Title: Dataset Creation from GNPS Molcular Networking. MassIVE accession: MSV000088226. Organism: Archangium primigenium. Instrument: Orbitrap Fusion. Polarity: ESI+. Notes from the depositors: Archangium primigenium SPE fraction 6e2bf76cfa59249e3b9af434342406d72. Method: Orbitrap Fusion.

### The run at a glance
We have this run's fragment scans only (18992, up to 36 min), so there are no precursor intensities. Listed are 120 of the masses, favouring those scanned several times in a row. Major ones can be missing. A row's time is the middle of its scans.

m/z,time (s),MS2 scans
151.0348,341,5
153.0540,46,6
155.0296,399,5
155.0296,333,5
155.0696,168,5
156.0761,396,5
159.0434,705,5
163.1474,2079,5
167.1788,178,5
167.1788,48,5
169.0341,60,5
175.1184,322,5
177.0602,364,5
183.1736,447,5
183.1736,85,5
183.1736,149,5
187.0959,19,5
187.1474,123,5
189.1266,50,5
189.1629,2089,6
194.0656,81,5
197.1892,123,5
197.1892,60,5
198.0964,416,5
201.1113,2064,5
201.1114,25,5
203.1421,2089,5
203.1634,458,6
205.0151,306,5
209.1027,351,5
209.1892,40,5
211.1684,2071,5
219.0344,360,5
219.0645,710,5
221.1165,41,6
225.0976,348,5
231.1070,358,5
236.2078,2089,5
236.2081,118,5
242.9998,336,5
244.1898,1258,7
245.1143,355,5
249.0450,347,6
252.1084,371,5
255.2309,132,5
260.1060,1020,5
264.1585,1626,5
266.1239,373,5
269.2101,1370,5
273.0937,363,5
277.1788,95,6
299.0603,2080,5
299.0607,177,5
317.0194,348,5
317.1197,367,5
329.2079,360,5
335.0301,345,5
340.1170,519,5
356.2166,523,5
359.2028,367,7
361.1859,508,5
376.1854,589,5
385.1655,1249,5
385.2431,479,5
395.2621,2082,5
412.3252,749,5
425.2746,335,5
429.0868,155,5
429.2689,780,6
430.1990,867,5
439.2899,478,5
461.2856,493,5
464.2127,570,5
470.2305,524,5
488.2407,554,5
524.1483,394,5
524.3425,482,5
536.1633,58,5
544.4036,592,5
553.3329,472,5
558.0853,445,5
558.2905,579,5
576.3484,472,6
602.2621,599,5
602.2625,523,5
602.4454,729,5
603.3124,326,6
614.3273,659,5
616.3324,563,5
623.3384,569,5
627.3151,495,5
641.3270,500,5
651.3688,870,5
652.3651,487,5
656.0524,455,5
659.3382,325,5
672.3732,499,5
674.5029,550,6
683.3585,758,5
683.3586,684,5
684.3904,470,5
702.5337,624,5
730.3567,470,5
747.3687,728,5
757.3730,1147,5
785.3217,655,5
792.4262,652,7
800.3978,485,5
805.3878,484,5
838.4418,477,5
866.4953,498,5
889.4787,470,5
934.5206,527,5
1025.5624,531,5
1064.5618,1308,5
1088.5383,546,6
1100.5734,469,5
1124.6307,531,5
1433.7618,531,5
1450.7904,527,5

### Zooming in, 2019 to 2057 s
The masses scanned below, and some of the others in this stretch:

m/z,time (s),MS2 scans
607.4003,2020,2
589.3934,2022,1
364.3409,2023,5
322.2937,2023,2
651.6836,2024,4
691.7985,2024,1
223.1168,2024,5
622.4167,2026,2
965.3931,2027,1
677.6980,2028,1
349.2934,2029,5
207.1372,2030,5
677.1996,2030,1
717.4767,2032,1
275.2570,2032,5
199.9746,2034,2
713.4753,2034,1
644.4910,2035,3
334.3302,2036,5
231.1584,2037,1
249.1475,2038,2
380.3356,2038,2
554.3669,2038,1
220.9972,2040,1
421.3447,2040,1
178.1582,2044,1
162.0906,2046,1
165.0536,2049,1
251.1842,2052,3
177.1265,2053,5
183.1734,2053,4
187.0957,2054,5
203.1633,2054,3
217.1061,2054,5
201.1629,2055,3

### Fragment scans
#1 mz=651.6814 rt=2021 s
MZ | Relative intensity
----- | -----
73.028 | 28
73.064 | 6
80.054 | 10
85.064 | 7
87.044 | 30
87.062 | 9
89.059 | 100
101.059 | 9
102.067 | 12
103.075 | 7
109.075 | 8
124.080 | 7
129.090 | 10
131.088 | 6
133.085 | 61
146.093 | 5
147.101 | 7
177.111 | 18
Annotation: Low-mass fragments fit 133.085 C6H13O3+, 129.090 C7H13O2+, 89.059 C4H9O2+, 87.044 C4H7O2+, 73.028 C3H5O2+. No formula scored well. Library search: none.

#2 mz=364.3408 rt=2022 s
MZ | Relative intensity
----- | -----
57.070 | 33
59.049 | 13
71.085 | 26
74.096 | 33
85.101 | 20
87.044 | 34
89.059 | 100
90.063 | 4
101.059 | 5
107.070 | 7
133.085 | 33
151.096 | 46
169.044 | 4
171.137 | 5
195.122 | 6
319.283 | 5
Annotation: Best ion formula, uncertain: C20H46NO4+. Confidence 0.83.

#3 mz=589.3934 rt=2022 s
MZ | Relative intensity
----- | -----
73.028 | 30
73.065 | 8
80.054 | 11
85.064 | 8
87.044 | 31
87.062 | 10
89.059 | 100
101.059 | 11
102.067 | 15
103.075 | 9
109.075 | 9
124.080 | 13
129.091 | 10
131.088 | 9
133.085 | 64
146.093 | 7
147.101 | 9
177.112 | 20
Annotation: Low-mass fragments fit 133.085 C6H13O3+, 101.059 C5H9O2+, 89.059 C4H9O2+, 87.044 C4H7O2+, 73.028 C3H5O2+. Ranked ion formulas (unconfirmed): C31H57O10+, score 0.24. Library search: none.

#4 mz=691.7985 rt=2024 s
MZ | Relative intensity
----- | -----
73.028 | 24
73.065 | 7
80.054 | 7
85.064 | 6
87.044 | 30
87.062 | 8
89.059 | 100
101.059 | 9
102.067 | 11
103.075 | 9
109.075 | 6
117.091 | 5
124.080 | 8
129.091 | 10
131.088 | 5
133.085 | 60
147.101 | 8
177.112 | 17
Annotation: Low-mass fragments fit 133.085 C6H13O3+, 129.091 C7H13O2+, 89.059 C4H9O2+, 87.044 C4H7O2+, 73.028 C3H5O2+. No formula scored well. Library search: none.

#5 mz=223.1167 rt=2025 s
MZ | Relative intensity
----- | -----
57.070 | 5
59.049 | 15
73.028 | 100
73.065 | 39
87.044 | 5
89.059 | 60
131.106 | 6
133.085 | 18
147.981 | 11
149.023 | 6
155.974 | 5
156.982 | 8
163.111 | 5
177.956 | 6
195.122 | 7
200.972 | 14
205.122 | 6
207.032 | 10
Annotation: Tentatively 2-[2-[2-(2-hydroxyethoxy)ethoxy]ethoxy]ethyl formate, O=COCCOCCOCCOCCO (C9H18O6, [M+H]+). Confidence 0.50.
Ranked candidates for C9H18O6 [M+H]+:
  0.50 2-[2-[2-(2-hydroxyethoxy)ethoxy]ethoxy]ethyl formate, O=COCCOCCOCCOCCO
  0.50 not listed

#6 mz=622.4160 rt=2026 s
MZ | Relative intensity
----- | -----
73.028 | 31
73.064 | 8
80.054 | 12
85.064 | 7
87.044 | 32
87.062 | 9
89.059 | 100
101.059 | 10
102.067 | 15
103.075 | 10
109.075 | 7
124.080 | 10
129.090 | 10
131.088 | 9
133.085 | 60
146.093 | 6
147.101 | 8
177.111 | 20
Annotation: Low-mass fragments fit 133.085 C6H13O3+, 101.059 C5H9O2+, 89.059 C4H9O2+, 87.044 C4H7O2+, 73.028 C3H5O2+. No formula scored well. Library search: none.

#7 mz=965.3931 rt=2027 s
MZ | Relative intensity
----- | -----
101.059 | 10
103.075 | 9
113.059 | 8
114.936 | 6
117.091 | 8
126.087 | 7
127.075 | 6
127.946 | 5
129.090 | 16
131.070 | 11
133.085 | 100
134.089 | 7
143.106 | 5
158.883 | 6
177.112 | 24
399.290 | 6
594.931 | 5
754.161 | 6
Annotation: Low-mass fragments fit 133.085 C6H13O3+, 131.070 C6H11O3+, 129.090 C7H13O2+, 103.075 C5H11O2+, 101.059 C5H9O2+. No formula scored well. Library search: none.

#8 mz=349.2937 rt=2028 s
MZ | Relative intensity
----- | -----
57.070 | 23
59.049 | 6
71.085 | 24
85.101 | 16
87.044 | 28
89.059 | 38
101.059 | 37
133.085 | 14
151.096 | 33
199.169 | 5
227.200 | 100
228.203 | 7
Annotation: Best ion formula, uncertain: C19H41O5+. Confidence 0.84. Likely class: Organooxygen compounds.

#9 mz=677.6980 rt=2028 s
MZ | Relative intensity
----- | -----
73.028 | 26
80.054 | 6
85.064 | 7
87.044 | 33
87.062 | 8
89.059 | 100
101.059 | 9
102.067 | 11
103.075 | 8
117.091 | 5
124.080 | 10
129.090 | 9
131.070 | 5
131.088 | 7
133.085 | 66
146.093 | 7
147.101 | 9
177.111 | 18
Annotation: Low-mass fragments fit 133.085 C6H13O3+, 101.059 C5H9O2+, 89.059 C4H9O2+, 87.044 C4H7O2+, 73.028 C3H5O2+. No formula scored well. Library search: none.

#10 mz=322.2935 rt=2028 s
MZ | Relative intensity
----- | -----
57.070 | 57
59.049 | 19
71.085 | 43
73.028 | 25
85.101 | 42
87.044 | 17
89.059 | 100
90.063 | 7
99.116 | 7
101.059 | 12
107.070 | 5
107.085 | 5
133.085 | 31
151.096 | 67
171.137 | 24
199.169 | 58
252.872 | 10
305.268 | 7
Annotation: Tentatively 2-[2-(2-undecoxyethoxy)ethoxy]ethanol, CCCCCCCCCCCOCCOCCOCCO or a related isomer (C17H36O4, [M+NH4]+). Confidence 0.50. Likely class: Organooxygen compounds.

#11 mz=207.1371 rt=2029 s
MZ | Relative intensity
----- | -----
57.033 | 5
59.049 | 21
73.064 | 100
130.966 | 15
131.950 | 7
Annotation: Best ion formula, uncertain: C13H19O2+. Confidence 0.84.

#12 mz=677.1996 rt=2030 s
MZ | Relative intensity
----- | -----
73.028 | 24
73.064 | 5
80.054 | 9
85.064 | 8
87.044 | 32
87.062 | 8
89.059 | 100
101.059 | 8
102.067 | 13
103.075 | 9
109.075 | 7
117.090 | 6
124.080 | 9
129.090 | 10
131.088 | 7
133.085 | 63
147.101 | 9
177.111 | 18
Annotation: Low-mass fragments fit 133.085 C6H13O3+, 129.090 C7H13O2+, 89.059 C4H9O2+, 87.044 C4H7O2+, 73.028 C3H5O2+. Ranked ion formulas (unconfirmed): C39H33O11+, score 0.52. If right, neutral C39H32O11, [M+H]+. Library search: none.

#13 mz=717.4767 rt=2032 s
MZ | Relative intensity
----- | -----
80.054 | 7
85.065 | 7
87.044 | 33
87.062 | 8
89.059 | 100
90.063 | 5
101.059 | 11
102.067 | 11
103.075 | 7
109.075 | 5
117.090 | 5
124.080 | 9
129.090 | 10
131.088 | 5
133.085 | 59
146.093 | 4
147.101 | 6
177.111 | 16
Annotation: Low-mass fragments fit 133.085 C6H13O3+, 129.090 C7H13O2+, 101.059 C5H9O2+, 89.059 C4H9O2+, 87.044 C4H7O2+. Ranked ion formulas (unconfirmed): C38H69O12+, score 0.30. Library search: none.

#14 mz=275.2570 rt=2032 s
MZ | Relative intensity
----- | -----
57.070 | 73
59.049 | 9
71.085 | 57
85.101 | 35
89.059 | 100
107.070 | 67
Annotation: Likely 2-(2-dodecoxyethoxy)ethanol, CCCCCCCCCCCCOCCOCCO or a close isomer (C16H34O3, [M+H]+). Confidence 0.77. Likely class: Organooxygen compounds.

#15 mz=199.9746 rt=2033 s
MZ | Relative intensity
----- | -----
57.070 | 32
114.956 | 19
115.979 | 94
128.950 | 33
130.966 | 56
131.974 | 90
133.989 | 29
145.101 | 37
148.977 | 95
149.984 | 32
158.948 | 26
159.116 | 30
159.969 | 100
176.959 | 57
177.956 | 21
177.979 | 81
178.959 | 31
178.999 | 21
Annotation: Likely inorganic or metal-containing ion. Confidence 0.80.

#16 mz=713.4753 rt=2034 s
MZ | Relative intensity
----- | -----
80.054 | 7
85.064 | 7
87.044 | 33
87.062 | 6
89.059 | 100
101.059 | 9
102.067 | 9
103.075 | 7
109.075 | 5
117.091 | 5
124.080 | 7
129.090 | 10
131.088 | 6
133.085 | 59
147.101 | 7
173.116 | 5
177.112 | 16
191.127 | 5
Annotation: Low-mass fragments fit 133.085 C6H13O3+, 129.090 C7H13O2+, 101.059 C5H9O2+, 89.059 C4H9O2+, 87.044 C4H7O2+. No formula scored well. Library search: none.

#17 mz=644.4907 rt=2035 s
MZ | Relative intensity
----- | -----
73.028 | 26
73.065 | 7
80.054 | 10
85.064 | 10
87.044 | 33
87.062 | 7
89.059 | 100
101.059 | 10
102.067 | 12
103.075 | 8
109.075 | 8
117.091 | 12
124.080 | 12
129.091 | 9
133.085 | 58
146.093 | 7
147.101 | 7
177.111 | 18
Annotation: Best ion formula, uncertain: C32H70NO11+. Confidence 0.71.

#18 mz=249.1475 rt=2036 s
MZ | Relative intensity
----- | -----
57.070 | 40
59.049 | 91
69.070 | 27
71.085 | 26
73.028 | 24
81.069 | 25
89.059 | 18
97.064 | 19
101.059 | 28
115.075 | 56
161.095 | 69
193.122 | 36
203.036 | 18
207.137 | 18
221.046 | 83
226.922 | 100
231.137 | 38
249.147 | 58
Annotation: Losses from the precursor: H2O to 231.137, C2H2O to 207.137. Likely formula C15H20O3 ([M+H]+, ion C15H21O3+). Confidence 0.89.

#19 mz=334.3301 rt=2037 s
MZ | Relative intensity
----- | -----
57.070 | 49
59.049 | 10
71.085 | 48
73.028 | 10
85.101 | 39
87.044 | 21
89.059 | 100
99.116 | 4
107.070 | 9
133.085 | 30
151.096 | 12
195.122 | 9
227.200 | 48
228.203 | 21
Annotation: Likely formula C19H40O3 ([M+NH4]+, ion C19H44NO3+). Confidence 0.80.
Ranked candidates for C19H40O3 [M+NH4]+:
  0.46 2-(2-pentadecoxyethoxy)ethanol, CCCCCCCCCCCCCCCOCCOCCO
  0.54 not listed

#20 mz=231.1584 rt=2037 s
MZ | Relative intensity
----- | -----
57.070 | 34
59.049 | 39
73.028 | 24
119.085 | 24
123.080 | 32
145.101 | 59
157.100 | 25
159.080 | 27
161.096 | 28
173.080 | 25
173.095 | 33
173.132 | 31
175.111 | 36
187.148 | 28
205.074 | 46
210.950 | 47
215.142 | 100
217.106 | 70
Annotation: Best ion formula, uncertain: C12H23O4+.

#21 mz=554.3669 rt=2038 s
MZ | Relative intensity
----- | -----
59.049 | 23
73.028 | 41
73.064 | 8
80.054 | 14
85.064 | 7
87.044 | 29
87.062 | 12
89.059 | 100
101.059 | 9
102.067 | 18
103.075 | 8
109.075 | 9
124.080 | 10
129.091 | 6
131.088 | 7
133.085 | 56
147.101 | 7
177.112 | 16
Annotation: Best ion formula, uncertain: C30H52NO8+. Confidence 0.53.

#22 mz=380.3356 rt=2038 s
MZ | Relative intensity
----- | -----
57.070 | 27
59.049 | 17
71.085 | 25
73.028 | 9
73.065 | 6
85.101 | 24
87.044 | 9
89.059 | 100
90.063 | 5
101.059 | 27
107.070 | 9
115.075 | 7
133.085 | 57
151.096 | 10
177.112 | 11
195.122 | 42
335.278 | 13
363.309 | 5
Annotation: Losses from the precursor: C2H7N to 335.278. Likely 3,6,9,12-Tetraoxatetracosan-1-ol, CCCCCCCCCCCCOCCOCCOCCOCCO or a close isomer (C20H42O5, [M+NH4]+). Confidence 0.77. Likely class: Organooxygen compounds.

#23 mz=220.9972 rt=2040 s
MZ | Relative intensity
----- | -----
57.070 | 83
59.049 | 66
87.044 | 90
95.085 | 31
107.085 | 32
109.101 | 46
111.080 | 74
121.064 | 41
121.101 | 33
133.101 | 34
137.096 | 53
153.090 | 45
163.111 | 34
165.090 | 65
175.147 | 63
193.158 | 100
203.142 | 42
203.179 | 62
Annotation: No formula scored well. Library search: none.

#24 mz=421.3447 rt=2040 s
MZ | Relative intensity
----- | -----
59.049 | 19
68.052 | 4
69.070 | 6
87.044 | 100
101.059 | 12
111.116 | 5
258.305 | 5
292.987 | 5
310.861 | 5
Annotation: Low-mass fragments fit 101.059 C5H9O2+, 87.044 C4H7O2+, 69.070 C5H9+, 59.049 C3H7O+. No formula scored well. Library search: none.

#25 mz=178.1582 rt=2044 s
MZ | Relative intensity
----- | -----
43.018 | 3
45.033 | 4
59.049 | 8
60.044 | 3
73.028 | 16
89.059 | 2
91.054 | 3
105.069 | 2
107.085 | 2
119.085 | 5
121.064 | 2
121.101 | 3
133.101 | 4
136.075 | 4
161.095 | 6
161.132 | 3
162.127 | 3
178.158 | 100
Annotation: Losses from the precursor: NH3 to 161.132, C2H7N to 133.101, C3H9N to 119.085. Likely formula C12H19N ([M+H]+, ion C12H20N+).

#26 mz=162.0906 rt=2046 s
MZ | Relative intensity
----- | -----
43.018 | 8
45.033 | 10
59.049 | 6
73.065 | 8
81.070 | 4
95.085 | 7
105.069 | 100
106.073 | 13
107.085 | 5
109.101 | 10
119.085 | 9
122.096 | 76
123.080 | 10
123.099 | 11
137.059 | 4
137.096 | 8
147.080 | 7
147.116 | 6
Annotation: Best ion formula, uncertain: C10H12NO+. Confidence 0.89.

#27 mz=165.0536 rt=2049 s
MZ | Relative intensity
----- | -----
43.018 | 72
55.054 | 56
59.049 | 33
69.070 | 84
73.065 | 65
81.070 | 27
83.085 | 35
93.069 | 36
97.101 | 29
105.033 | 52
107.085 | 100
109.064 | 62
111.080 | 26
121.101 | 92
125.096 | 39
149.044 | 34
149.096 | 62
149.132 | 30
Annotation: Losses from the precursor: C2H4O2 to 105.033. Low-mass fragments fit 109.064 C7H9O+, 73.065 C4H9O+, 69.070 C5H9+, 55.054 C4H7+, 43.018 C2H3O+. No formula scored well. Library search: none.

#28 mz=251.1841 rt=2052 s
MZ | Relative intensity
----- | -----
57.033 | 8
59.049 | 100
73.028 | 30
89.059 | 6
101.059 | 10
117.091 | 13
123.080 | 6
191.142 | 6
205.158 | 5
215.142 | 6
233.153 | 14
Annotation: Likely formula C12H26O5 ([M+H]+, ion C12H27O5+). Confidence 0.88.
Ranked candidates for C12H26O5 [M+H]+:
  0.45 Tetrapropylene glycol, CC(O)COC(C)COC(C)COC(C)CO
  0.04 CC(O)COC(C)COCC(C)OCC(C)O
  0.51 not listed

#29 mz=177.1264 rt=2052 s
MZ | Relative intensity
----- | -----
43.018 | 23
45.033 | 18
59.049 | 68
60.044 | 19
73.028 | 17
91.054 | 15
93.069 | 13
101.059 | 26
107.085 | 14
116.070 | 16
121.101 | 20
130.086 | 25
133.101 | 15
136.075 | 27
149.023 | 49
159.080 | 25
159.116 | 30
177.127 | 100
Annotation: Composition C12H17O+; not identified further. Confidence 0.97.

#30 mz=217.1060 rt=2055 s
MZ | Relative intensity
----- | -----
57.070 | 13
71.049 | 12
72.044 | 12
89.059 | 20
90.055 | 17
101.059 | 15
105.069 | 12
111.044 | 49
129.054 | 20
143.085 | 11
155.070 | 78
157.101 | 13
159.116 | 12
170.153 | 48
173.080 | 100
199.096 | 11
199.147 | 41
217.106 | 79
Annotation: Losses from the precursor: H2O to 199.096, C6H10O4 to 71.049. Likely formula C10H16O5 ([M+H]+, ion C10H17O5+). Confidence 0.77.
Ranked candidates for C10H16O5 [M+H]+:
  0.21 Lactone G (AA-DEG), O=C1CCCCC(=O)OCCOCCO1
  0.79 not listed

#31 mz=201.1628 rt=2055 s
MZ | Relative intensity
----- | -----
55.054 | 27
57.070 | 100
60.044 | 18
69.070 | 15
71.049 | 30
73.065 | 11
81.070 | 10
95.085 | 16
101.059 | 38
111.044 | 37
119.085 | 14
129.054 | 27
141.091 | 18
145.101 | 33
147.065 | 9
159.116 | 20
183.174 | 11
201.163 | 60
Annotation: Composition C15H21+; not identified further. Confidence 0.97.

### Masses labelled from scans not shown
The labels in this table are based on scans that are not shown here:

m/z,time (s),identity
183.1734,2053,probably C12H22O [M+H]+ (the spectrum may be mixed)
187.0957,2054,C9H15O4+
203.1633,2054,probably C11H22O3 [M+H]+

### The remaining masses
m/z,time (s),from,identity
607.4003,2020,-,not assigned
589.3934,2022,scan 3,not assigned
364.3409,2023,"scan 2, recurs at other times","tentatively C20H46NO4+ (perhaps background, or a peak's tail)"
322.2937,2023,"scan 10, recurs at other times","tentatively 2-[2-(2-undecoxyethoxy)ethoxy]ethanol or an isomer, C17H36O4 [M+NH4]+, usually a lab contaminant (perhaps background, or a peak's tail)"
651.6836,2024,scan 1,not assigned
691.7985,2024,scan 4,not assigned
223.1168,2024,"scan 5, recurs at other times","tentatively 2-[2-[2-(2-hydroxyethoxy)ethoxy]ethoxy]ethyl formate, C9H18O6 [M+H]+, usually a lab contaminant (perhaps background, or a peak's tail)"
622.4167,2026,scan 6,not assigned
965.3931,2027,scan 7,not assigned
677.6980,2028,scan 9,not assigned
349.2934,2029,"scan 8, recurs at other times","tentatively C19H41O5+ (perhaps background, or a peak's tail)"
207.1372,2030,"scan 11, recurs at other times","tentatively C13H19O2+ (perhaps background, or a peak's tail)"
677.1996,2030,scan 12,not assigned
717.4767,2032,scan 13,not assigned
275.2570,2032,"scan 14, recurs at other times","likely 2-(2-dodecoxyethoxy)ethanol or an isomer, C16H34O3 [M+H]+, usually a lab contaminant (perhaps background, or a peak's tail)"
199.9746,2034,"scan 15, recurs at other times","probably an inorganic or metal-containing ion (perhaps background, or a peak's tail)"
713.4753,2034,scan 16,not assigned
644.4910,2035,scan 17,tentatively C32H70NO11+
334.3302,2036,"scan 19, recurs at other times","probably C19H40O3 [M+NH4]+ (perhaps background, or a peak's tail)"
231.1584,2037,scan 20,tentatively C12H23O4+
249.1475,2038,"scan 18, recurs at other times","probably C15H20O3 [M+H]+ (perhaps background, or a peak's tail)"
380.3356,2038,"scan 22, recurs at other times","likely 3,6,9,12-Tetraoxatetracosan-1-ol or an isomer, C20H42O5 [M+NH4]+, usually a lab contaminant (perhaps background, or a peak's tail)"
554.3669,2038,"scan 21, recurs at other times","tentatively C30H52NO8+ (perhaps background, or a peak's tail)"
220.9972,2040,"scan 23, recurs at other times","not assigned (perhaps background, or a peak's tail)"
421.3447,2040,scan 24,not assigned
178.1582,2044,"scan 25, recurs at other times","probably C12H19N [M+H]+ (perhaps background, or a peak's tail)"
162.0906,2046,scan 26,tentatively C10H12NO+
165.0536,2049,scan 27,not assigned
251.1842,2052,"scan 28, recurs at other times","probably C12H26O5 [M+H]+ (perhaps background, or a peak's tail)"
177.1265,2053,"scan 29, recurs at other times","C12H17O+ (perhaps background, or a peak's tail)"
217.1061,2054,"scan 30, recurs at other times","probably C10H16O5 [M+H]+ (perhaps background, or a peak's tail)"
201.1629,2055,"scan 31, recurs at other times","C15H21+ (perhaps background, or a peak's tail)"